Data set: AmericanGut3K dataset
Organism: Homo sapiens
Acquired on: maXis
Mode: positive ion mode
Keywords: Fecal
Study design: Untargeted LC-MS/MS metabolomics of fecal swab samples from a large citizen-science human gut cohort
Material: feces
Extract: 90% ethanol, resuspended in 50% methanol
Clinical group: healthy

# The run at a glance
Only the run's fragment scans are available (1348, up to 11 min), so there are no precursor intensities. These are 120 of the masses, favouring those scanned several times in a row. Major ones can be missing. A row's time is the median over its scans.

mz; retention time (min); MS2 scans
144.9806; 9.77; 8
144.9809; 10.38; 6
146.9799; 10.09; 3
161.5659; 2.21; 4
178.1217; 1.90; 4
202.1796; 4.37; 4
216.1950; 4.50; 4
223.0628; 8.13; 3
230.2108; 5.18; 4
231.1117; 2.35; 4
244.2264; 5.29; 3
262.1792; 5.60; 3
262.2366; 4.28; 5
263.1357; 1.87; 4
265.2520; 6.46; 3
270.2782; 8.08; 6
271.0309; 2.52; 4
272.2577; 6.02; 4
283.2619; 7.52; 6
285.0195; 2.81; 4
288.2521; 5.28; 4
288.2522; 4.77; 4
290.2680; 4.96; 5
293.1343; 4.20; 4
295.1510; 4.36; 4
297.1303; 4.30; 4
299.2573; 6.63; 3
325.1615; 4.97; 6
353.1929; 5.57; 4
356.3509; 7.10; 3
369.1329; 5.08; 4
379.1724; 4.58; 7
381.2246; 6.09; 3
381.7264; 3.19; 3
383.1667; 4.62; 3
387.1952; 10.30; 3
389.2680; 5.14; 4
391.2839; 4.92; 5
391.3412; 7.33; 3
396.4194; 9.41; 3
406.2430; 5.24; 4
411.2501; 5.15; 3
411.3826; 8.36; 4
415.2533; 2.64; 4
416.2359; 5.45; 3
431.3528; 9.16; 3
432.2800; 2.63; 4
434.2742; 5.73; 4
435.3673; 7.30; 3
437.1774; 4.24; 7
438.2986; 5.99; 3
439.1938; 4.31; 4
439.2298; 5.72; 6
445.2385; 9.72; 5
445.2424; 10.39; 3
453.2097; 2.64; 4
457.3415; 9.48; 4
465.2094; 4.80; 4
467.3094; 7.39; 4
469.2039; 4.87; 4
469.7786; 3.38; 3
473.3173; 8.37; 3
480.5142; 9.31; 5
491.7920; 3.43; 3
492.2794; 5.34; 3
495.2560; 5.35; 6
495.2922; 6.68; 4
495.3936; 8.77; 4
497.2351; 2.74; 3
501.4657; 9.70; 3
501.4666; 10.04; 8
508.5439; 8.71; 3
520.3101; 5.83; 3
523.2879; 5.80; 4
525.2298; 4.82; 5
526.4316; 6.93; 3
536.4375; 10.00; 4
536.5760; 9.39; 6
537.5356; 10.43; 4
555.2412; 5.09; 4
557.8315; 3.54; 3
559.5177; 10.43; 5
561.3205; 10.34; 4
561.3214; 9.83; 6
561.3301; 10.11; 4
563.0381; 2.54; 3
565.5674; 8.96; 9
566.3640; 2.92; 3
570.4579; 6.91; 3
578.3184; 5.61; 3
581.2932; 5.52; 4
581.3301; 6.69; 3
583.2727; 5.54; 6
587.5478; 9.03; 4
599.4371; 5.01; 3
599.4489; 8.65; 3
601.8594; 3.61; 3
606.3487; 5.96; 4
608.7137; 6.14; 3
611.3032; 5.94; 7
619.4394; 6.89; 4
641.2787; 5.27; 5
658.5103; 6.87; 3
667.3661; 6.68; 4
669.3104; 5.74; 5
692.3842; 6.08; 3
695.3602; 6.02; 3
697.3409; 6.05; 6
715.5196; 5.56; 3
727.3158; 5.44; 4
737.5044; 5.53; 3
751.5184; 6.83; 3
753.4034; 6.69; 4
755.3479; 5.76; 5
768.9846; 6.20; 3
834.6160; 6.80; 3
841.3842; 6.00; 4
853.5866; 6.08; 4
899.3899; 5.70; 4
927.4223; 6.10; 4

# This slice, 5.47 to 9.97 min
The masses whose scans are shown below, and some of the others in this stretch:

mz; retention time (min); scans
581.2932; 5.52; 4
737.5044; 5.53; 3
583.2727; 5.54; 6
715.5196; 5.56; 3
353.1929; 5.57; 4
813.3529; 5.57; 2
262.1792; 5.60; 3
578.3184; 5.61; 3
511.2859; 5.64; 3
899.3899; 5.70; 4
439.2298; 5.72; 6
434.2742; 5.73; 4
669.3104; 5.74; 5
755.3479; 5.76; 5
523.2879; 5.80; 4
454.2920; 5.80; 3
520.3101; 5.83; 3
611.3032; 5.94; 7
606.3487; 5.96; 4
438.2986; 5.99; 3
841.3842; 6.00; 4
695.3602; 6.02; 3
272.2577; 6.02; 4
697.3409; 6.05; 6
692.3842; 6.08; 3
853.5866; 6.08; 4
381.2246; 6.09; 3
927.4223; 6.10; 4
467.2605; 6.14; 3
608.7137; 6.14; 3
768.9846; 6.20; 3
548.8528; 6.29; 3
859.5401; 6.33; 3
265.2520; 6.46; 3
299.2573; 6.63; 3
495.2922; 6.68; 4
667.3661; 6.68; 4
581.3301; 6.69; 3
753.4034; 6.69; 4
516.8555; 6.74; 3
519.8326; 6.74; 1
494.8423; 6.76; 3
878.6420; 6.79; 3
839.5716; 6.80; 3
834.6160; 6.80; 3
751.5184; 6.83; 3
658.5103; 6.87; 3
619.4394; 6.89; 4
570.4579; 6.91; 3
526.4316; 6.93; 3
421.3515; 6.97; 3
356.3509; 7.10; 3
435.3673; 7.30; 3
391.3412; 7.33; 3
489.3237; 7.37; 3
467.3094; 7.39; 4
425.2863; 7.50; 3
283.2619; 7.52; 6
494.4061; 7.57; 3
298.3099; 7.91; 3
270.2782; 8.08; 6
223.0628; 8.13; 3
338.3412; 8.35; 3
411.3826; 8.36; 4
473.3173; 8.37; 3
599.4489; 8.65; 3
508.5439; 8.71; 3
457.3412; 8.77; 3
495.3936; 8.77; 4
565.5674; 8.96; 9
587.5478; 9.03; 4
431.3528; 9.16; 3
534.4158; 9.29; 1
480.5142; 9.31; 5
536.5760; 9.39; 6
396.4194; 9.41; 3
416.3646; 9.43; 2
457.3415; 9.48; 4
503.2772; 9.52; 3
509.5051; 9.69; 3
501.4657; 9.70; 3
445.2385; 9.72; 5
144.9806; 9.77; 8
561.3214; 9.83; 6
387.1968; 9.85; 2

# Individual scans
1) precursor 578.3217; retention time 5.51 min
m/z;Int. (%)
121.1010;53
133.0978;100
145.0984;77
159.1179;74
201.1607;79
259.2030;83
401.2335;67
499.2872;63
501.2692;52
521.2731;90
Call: Best ion formula, uncertain: C33H44N3O6+. Confidence 0.51.
Chance of each structure for C33H43N3O6 [M+H]+:
  CC12CCC(=NOCC(=O)NC(Cc3c[nH]c4ccc(O)cc34)C(=O)O)C=C1CCC1C2CCC2(C)C1CCC2(C)O: 14%
  CC1=CC=CC(C)C(OC(N)=O)C(C)=CC(C)C2OCC#CCCN=c3c(O)cc(c(O)c3CC(C)CC2C)=NC1=O: 7%
  not listed: 79%
Peak formulas, by exact mass:
  m/z 121.1010 C9H13+
  m/z 133.0978 C5H13N2O2+
  m/z 259.2030 C16H25N3+•
  m/z 521.2731 C31H39NO6+•

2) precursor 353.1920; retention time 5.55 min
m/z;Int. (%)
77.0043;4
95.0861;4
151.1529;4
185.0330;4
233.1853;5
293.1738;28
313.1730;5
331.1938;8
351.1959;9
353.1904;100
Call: Best ion formula, uncertain: C17H30NaO6+. This scan alone may not settle the call.

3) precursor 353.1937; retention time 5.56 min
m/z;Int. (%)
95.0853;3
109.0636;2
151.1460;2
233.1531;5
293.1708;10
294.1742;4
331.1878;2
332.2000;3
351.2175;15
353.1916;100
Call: Best ion formula, uncertain: C17H30NaO6+.

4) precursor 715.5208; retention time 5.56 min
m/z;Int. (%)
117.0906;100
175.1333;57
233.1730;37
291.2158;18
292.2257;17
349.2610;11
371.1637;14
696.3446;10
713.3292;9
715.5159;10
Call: [M+H]+ of C36H74O13, probably PPG (12), CC(O)COC(C)COC(C)COC(C)COC(C)COC(C)COC(C)COC(C)COC(C)COC(C)COC(C)COC(C)CO. Confidence 0.83.
Chance of each structure for C36H74O13 [M+H]+:
  PPG (12), CC(O)COC(C)COC(C)COC(C)COC(C)COC(C)COC(C)COC(C)COC(C)COC(C)COC(C)COC(C)CO: 83%
  not listed: 17%
Peak formulas, by exact mass:
  m/z 117.0906 C6H13O2+
  m/z 175.1333 C9H19O3+
  m/z 233.1730 C12H25O4+
  m/z 291.2158 C15H31O5+
  m/z 715.5159 C36H75O13+ precursor

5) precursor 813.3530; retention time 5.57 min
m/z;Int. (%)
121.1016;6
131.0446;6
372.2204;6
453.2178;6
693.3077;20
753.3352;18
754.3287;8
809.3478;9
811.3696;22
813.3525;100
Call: Fragments with one fitting formula: 121.1016 C9H13+.

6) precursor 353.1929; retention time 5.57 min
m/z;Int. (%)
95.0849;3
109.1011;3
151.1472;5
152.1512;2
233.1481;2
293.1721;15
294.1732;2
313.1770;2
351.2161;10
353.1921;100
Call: Best ion formula, uncertain: C17H30NaO6+. This scan alone may not settle the call. Confidence 0.88.
Peak formulas, by exact mass:
  m/z 95.0849 C7H11+
  m/z 109.1011 C8H13+
  m/z 151.1472 C11H19+
  m/z 293.1721 C15H26NaO4+ (loss of C2H4O2)
  m/z 353.1921 C17H30NaO6+ precursor

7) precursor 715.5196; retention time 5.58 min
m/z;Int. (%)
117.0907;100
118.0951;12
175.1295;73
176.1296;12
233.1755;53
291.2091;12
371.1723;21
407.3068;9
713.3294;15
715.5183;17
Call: [M+H]+ of C36H74O13, probably PPG (12), CC(O)COC(C)COC(C)COC(C)COC(C)COC(C)COC(C)COC(C)COC(C)COC(C)COC(C)COC(C)CO. Confidence 0.83.
Chance of each structure for C36H74O13 [M+H]+:
  PPG (12), CC(O)COC(C)COC(C)COC(C)COC(C)COC(C)COC(C)COC(C)COC(C)COC(C)COC(C)COC(C)CO: 83%
  not listed: 17%
Peak formulas, by exact mass:
  m/z 117.0907 C6H13O2+
  m/z 233.1755 C12H25O4+
  m/z 291.2091 C22H27+
  m/z 715.5183 C36H75O13+ precursor

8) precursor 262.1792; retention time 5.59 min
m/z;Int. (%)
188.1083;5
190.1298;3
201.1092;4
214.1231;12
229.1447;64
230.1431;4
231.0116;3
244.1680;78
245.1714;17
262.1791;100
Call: Likely formula C16H23NO2 ([M+H]+, ion C16H24NO2+). Confidence 0.93.
Peak formulas, by exact mass:
  m/z 214.1231 C14H16NO+
  m/z 229.1447 C15H19NO+•
  m/z 244.1680 C16H22NO+ (loss of H2O)
  m/z 262.1791 C16H24NO2+ precursor

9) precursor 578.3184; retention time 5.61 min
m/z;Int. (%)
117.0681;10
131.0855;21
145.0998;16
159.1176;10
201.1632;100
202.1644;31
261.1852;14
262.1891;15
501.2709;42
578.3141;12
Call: Best ion formula, uncertain: C27H48NO12+. Confidence 0.67.
Peak formulas, by exact mass:
  m/z 131.0855 C10H11+
  m/z 201.1632 C15H21+
  m/z 261.1852 C17H25O2+
  m/z 501.2709 C25H41O10+ (loss of C2H7NO2)
  m/z 578.3141 C27H48NO12+ precursor

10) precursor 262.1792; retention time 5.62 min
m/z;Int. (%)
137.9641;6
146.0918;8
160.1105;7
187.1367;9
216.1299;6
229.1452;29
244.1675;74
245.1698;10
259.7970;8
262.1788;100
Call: Ion formula C16H24NO2+; adduct and structure open. This scan alone may not settle the call. Confidence 0.92.
Peak formulas, by exact mass:
  m/z 229.1452 C15H19NO+•
  m/z 244.1675 C16H22NO+ (loss of H2O)
  m/z 262.1788 C16H24NO2+ precursor

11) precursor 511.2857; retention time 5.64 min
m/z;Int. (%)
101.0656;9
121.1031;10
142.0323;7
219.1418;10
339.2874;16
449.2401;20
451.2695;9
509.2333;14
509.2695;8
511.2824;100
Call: Not annotated.

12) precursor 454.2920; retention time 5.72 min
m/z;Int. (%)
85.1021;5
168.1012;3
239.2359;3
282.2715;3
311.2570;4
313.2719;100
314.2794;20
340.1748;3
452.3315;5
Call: [M+H]+ of LPE 16:0, C21H44NO7P (rule-based lipid annotation).
Peak formulas, by exact mass:
  m/z 313.2719 C19H37O3+ (loss of C2H8NO4P)

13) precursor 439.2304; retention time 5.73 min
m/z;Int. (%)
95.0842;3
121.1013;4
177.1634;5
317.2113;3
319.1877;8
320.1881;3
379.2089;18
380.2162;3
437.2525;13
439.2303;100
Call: Likely formula C21H36O8 ([M+Na]+, ion C21H36NaO8+). Confidence 0.95.
Peak formulas, by exact mass:
  m/z 121.1013 C9H13+
  m/z 177.1634 C13H21+
  m/z 317.2113 C20H29O3+
  m/z 379.2089 C19H32NaO6+ (loss of C2H4O2)
  m/z 439.2303 C21H36NaO8+ precursor

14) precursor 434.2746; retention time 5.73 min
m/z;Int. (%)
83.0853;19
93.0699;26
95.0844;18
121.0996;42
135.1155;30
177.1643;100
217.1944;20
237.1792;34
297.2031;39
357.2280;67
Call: Comes out with scan 13, and together they fit one molecule, C21H36O8, as [M+Na]+ there and [M+NH4]+ here. That would make the ion C21H40NO8+.
Chance of each structure for C21H36O8 [M+NH4]+:
  [7-acetyloxy-4,4-bis(3-acetyloxypropyl)heptyl] acetate, CC(=O)OCCCC(CCCOC(C)=O)(CCCOC(C)=O)CCCOC(C)=O: 7%
  [(2S,3S,4R)-2,3,4-triacetyloxytridecyl] acetate, CCCCCCCCCC(OC(C)=O)C(OC(C)=O)C(COC(C)=O)OC(C)=O: 5%
  not listed: 88%
Peak formulas, by exact mass:
  m/z 83.0853 C6H11+
  m/z 93.0699 C7H9+
  m/z 95.0844 C7H11+
  m/z 135.1155 C10H15+
  m/z 177.1643 C13H21+
  m/z 217.1944 C16H25+
  m/z 357.2280 C19H33O6+ (loss of C2H7NO2)

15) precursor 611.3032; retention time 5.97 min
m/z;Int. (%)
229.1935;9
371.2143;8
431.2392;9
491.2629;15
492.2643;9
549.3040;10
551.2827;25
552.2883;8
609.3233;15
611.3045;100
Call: Best ion formula, uncertain: C29H48NaO12+. This scan alone may not settle the call. Confidence 0.81.
Peak formulas, by exact mass:
  m/z 431.2392 C23H36NaO6+ (loss of C6H12O6)
  m/z 549.3040 C28H46NaO9+ (loss of CH2O3)
  m/z 611.3045 C29H48NaO12+ precursor

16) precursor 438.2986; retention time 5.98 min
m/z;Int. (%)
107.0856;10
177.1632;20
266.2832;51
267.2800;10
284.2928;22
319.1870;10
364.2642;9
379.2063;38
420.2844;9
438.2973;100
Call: Ion formula C21H45NO6P+; adduct and structure open. This scan alone may not settle the call.

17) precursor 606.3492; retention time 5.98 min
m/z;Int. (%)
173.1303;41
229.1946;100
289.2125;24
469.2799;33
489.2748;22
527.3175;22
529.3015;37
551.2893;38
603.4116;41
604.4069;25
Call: Ion formula C29H52NO12+; adduct and structure open. This scan alone may not settle the call.

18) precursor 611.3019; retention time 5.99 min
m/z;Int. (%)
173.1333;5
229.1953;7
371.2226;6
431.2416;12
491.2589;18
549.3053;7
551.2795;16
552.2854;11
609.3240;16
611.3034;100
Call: Best ion formula, uncertain: C29H48NaO12+. This scan alone may not settle the call. Confidence 0.81.
Peak formulas, by exact mass:
  m/z 229.1953 C17H25+
  m/z 431.2416 C23H36NaO6+ (loss of C6H12O6)
  m/z 491.2589 C25H40NaO8+ (loss of C4H8O4)
  m/z 549.3053 C28H46NaO9+ (loss of CH2O3)
  m/z 551.2795 C27H44NaO10+ (loss of C2H4O2)
  m/z 611.3034 C29H48NaO12+ precursor

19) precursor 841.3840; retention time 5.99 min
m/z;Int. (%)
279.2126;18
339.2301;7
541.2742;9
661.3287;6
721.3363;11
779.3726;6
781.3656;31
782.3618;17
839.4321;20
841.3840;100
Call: Best ion formula, uncertain: C41H54N8NaO10+. This scan alone may not settle the call. Confidence 0.79.
Peak formulas, by exact mass:
  m/z 279.2126 C10H27N6O3+
  m/z 782.3618 C40H51N6NaO9+•
  m/z 841.3840 C41H54N8NaO10+ precursor

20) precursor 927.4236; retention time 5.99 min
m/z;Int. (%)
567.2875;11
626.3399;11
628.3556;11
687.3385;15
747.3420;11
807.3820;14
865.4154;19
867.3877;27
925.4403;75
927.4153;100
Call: No confident match or formula.

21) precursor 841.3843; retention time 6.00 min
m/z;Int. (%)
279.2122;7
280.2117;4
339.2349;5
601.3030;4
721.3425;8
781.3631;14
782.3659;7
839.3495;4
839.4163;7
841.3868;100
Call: Best ion formula, uncertain: C41H54N8NaO10+. This scan alone may not settle the call. Confidence 0.79.
Peak formulas, by exact mass:
  m/z 279.2122 C10H27N6O3+
  m/z 781.3631 C39H50N8NaO8+ (loss of C2H4O2)
  m/z 782.3659 C39H51N8NaO8+•
  m/z 841.3868 C41H54N8NaO10+ precursor

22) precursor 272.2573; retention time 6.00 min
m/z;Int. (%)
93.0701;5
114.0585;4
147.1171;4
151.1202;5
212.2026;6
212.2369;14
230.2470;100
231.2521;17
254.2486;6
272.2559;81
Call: [M+H]+ of C16H33NO2; a weak lead is N-dodecyl-N-(2-hydroxyethyl)acetamide, CCCCCCCCCCCCN(CCO)C(C)=O or something close to it. Confidence 0.68. Likely class: Carboxylic acids and derivatives.
Peak formulas, by exact mass:
  m/z 93.0701 C7H9+
  m/z 147.1171 C11H15+
  m/z 212.2369 C14H30N+ (loss of C2H4O2)
  m/z 230.2470 C14H32NO+ (loss of C2H2O)
  m/z 254.2486 C16H32NO+ (loss of H2O)
  m/z 272.2559 C16H34NO2+ precursor

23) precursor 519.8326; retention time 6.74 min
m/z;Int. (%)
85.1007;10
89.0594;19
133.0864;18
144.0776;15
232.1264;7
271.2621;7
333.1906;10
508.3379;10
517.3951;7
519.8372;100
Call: Fragments with one fitting formula: 133.0864 C6H13O3+, 89.0594 C4H9O2+, 85.1007 C6H13+. Commonly read as 133.0864 (polyethylene glycol unit), 89.0594 (polyethylene glycol unit), though other structures fit.

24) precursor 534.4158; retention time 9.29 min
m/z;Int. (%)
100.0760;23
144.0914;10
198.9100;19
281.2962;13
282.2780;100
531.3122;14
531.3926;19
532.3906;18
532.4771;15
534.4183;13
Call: Fragments with one fitting formula: 100.0760 C5H10NO+.

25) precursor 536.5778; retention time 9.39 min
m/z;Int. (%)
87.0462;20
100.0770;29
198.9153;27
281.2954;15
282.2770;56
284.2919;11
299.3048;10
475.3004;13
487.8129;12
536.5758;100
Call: Best ion formula, uncertain: C36H74NO+. This scan alone may not settle the call.

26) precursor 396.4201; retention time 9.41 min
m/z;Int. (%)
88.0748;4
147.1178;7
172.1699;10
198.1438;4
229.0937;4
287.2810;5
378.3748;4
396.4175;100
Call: Ion formula C26H54NO+; adduct and structure open.

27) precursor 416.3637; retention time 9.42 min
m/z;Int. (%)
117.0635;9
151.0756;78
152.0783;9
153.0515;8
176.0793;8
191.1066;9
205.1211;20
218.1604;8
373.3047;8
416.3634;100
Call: No confident match or formula.

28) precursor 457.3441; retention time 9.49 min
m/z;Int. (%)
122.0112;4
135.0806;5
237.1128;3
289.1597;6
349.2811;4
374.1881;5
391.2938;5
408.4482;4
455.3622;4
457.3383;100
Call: Best ion formula, uncertain: C28H45N2O3+. This scan alone may not settle the call.

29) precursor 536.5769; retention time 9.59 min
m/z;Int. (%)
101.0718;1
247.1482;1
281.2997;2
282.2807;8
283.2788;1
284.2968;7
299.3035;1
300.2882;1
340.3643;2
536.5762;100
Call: Best ion formula, uncertain: C36H74NO+. This scan alone may not settle the call.

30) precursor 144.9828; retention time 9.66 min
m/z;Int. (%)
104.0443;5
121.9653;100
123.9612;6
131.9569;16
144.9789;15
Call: Best ion formula, uncertain: C5H2N2NaS+. This scan alone may not settle the call. Much of the strong signal is not assigned to this ion.

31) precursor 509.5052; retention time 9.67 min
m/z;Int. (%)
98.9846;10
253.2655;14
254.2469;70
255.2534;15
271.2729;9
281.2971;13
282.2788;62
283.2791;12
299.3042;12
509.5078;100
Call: Formula candidates: C32H65N2O2+, score 0.25.

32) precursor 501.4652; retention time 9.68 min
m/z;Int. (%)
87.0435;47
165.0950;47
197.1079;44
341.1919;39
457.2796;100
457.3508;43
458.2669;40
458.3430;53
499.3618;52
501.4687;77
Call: Fragments with one fitting formula: 87.0435 C4H7O2+.

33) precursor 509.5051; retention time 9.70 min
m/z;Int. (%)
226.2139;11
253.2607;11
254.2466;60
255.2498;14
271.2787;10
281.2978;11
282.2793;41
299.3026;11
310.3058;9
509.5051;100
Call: Best ion formula, uncertain: C32H65N2O2+. This scan alone may not settle the call. Confidence 0.79.
Peak formulas, by exact mass:
  m/z 254.2466 C16H32NO+
  m/z 282.2793 C18H36NO+
  m/z 509.5051 C32H65N2O2+ precursor

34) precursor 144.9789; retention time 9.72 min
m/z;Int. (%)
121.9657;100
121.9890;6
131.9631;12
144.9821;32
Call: Likely inorganic or metal-containing ion. This scan alone may not settle the call. Confidence 0.69.

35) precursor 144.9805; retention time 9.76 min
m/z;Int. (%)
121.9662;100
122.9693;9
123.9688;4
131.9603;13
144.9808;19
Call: Likely inorganic or metal-containing ion. Confidence 0.80.

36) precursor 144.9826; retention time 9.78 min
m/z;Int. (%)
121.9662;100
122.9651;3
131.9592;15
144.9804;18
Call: Likely inorganic or metal-containing ion. Confidence 0.80.

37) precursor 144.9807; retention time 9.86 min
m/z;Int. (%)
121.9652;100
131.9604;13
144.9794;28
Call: Likely inorganic or metal-containing ion. Confidence 0.80.

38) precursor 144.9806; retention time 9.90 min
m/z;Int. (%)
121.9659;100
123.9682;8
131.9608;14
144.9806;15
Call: Best ion formula, uncertain: C2H7ClO3P+. This scan alone may not settle the call. Much of the strong signal is not assigned to this ion.

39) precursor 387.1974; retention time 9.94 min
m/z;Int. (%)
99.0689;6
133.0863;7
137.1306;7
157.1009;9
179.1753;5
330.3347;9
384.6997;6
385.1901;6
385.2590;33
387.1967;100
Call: Fragments with one fitting formula: 157.1009 C12H13+, 133.0863 C6H13O3+. Commonly read as 133.0863 (polyethylene glycol unit), though other structures fit.

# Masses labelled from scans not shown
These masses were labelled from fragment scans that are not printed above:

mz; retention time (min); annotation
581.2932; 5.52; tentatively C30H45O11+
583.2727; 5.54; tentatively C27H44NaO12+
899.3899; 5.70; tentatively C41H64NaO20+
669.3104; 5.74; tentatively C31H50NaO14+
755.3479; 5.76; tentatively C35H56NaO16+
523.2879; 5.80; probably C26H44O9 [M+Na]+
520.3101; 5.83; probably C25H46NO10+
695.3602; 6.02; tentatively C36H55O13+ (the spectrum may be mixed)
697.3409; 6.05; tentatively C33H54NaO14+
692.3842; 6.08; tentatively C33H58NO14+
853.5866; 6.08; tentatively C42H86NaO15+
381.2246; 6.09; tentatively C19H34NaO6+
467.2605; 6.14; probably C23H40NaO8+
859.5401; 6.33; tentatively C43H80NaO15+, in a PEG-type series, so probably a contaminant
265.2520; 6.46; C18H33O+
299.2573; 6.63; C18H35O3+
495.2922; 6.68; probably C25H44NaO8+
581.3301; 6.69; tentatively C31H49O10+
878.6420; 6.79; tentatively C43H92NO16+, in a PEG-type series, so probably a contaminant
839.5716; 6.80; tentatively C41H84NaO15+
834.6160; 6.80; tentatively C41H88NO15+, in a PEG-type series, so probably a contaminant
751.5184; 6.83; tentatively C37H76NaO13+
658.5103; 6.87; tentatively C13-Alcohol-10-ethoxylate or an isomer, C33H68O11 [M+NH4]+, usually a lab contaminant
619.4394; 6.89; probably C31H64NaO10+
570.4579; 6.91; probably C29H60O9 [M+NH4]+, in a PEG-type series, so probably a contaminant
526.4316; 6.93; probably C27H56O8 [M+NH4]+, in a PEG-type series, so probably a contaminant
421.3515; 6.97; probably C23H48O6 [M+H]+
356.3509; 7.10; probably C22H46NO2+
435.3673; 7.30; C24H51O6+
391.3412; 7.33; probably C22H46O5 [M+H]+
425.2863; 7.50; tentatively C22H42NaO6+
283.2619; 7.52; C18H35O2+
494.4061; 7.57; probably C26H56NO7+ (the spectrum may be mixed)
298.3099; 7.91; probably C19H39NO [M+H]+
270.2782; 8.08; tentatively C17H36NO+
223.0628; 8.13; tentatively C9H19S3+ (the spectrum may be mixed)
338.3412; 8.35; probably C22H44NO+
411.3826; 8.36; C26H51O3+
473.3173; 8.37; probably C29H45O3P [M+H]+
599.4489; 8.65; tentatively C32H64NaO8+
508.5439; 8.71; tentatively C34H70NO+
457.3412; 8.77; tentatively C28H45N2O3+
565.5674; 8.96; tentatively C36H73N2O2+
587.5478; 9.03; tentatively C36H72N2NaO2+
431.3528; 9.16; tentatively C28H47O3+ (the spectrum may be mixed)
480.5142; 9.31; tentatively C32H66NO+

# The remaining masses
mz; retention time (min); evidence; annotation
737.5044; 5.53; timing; probably [M+Na]+ of the molecule that gives 715.5196 (likely PPG (12)), usually a lab contaminant
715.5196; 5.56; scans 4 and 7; likely PPG (12), C36H74O13 [M+H]+, usually a lab contaminant
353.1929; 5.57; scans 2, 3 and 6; tentatively C17H30NaO6+
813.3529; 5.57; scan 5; unknown
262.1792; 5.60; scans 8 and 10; probably C16H23NO2 [M+H]+
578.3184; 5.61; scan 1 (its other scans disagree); tentatively C33H44N3O6+
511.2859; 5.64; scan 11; unknown
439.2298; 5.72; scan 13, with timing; probably [M+Na]+ of the molecule that gives 434.2742 (C21H36O8)
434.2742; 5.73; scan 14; probably C21H36O8 [M+NH4]+
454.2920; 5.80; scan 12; LPE 16:0, C21H44NO7P [M+H]+
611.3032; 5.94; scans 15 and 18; tentatively C29H48NaO12+
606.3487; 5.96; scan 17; probably C29H52NO12+
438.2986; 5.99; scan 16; probably C21H45NO6P+
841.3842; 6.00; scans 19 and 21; tentatively C41H54N8NaO10+
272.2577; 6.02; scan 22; tentatively N-dodecyl-N-(2-hydroxyethyl)acetamide or an isomer, C16H33NO2 [M+H]+, usually a lab contaminant
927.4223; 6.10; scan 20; unknown
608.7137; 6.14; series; likely an ethoxylated polymer, one of a series with steps of C2H4O
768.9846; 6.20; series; likely an ethoxylated polymer, one of a series with steps of C2H4O
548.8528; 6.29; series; likely an ethoxylated polymer, one of a series with steps of C2H4O
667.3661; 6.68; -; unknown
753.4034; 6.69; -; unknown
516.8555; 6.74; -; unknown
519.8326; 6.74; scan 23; unknown
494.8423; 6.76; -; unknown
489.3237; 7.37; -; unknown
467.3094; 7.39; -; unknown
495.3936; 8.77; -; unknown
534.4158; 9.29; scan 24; unknown
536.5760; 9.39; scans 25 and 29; tentatively C36H74NO+
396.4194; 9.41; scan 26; probably C26H54NO+
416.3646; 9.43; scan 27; unknown
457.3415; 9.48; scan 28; tentatively C28H45N2O3+
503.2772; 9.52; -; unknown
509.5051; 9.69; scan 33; tentatively C32H65N2O2+
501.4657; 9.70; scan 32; unknown
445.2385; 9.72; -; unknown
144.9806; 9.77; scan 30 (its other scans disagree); tentatively C5H2N2NaS+ (the spectrum may be mixed)
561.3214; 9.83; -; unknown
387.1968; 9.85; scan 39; unknown

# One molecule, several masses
- At 5.56 min, 2 masses probably come from one molecule, likely PPG (12) (C36H74O13), usually a lab contaminant: 715.5196 [M+H]+ and 737.5044 [M+Na]+.
- At 5.73 min, 2 masses probably come from one molecule, C21H36O8: 434.2742 [M+NH4]+ and 439.2298 [M+Na]+.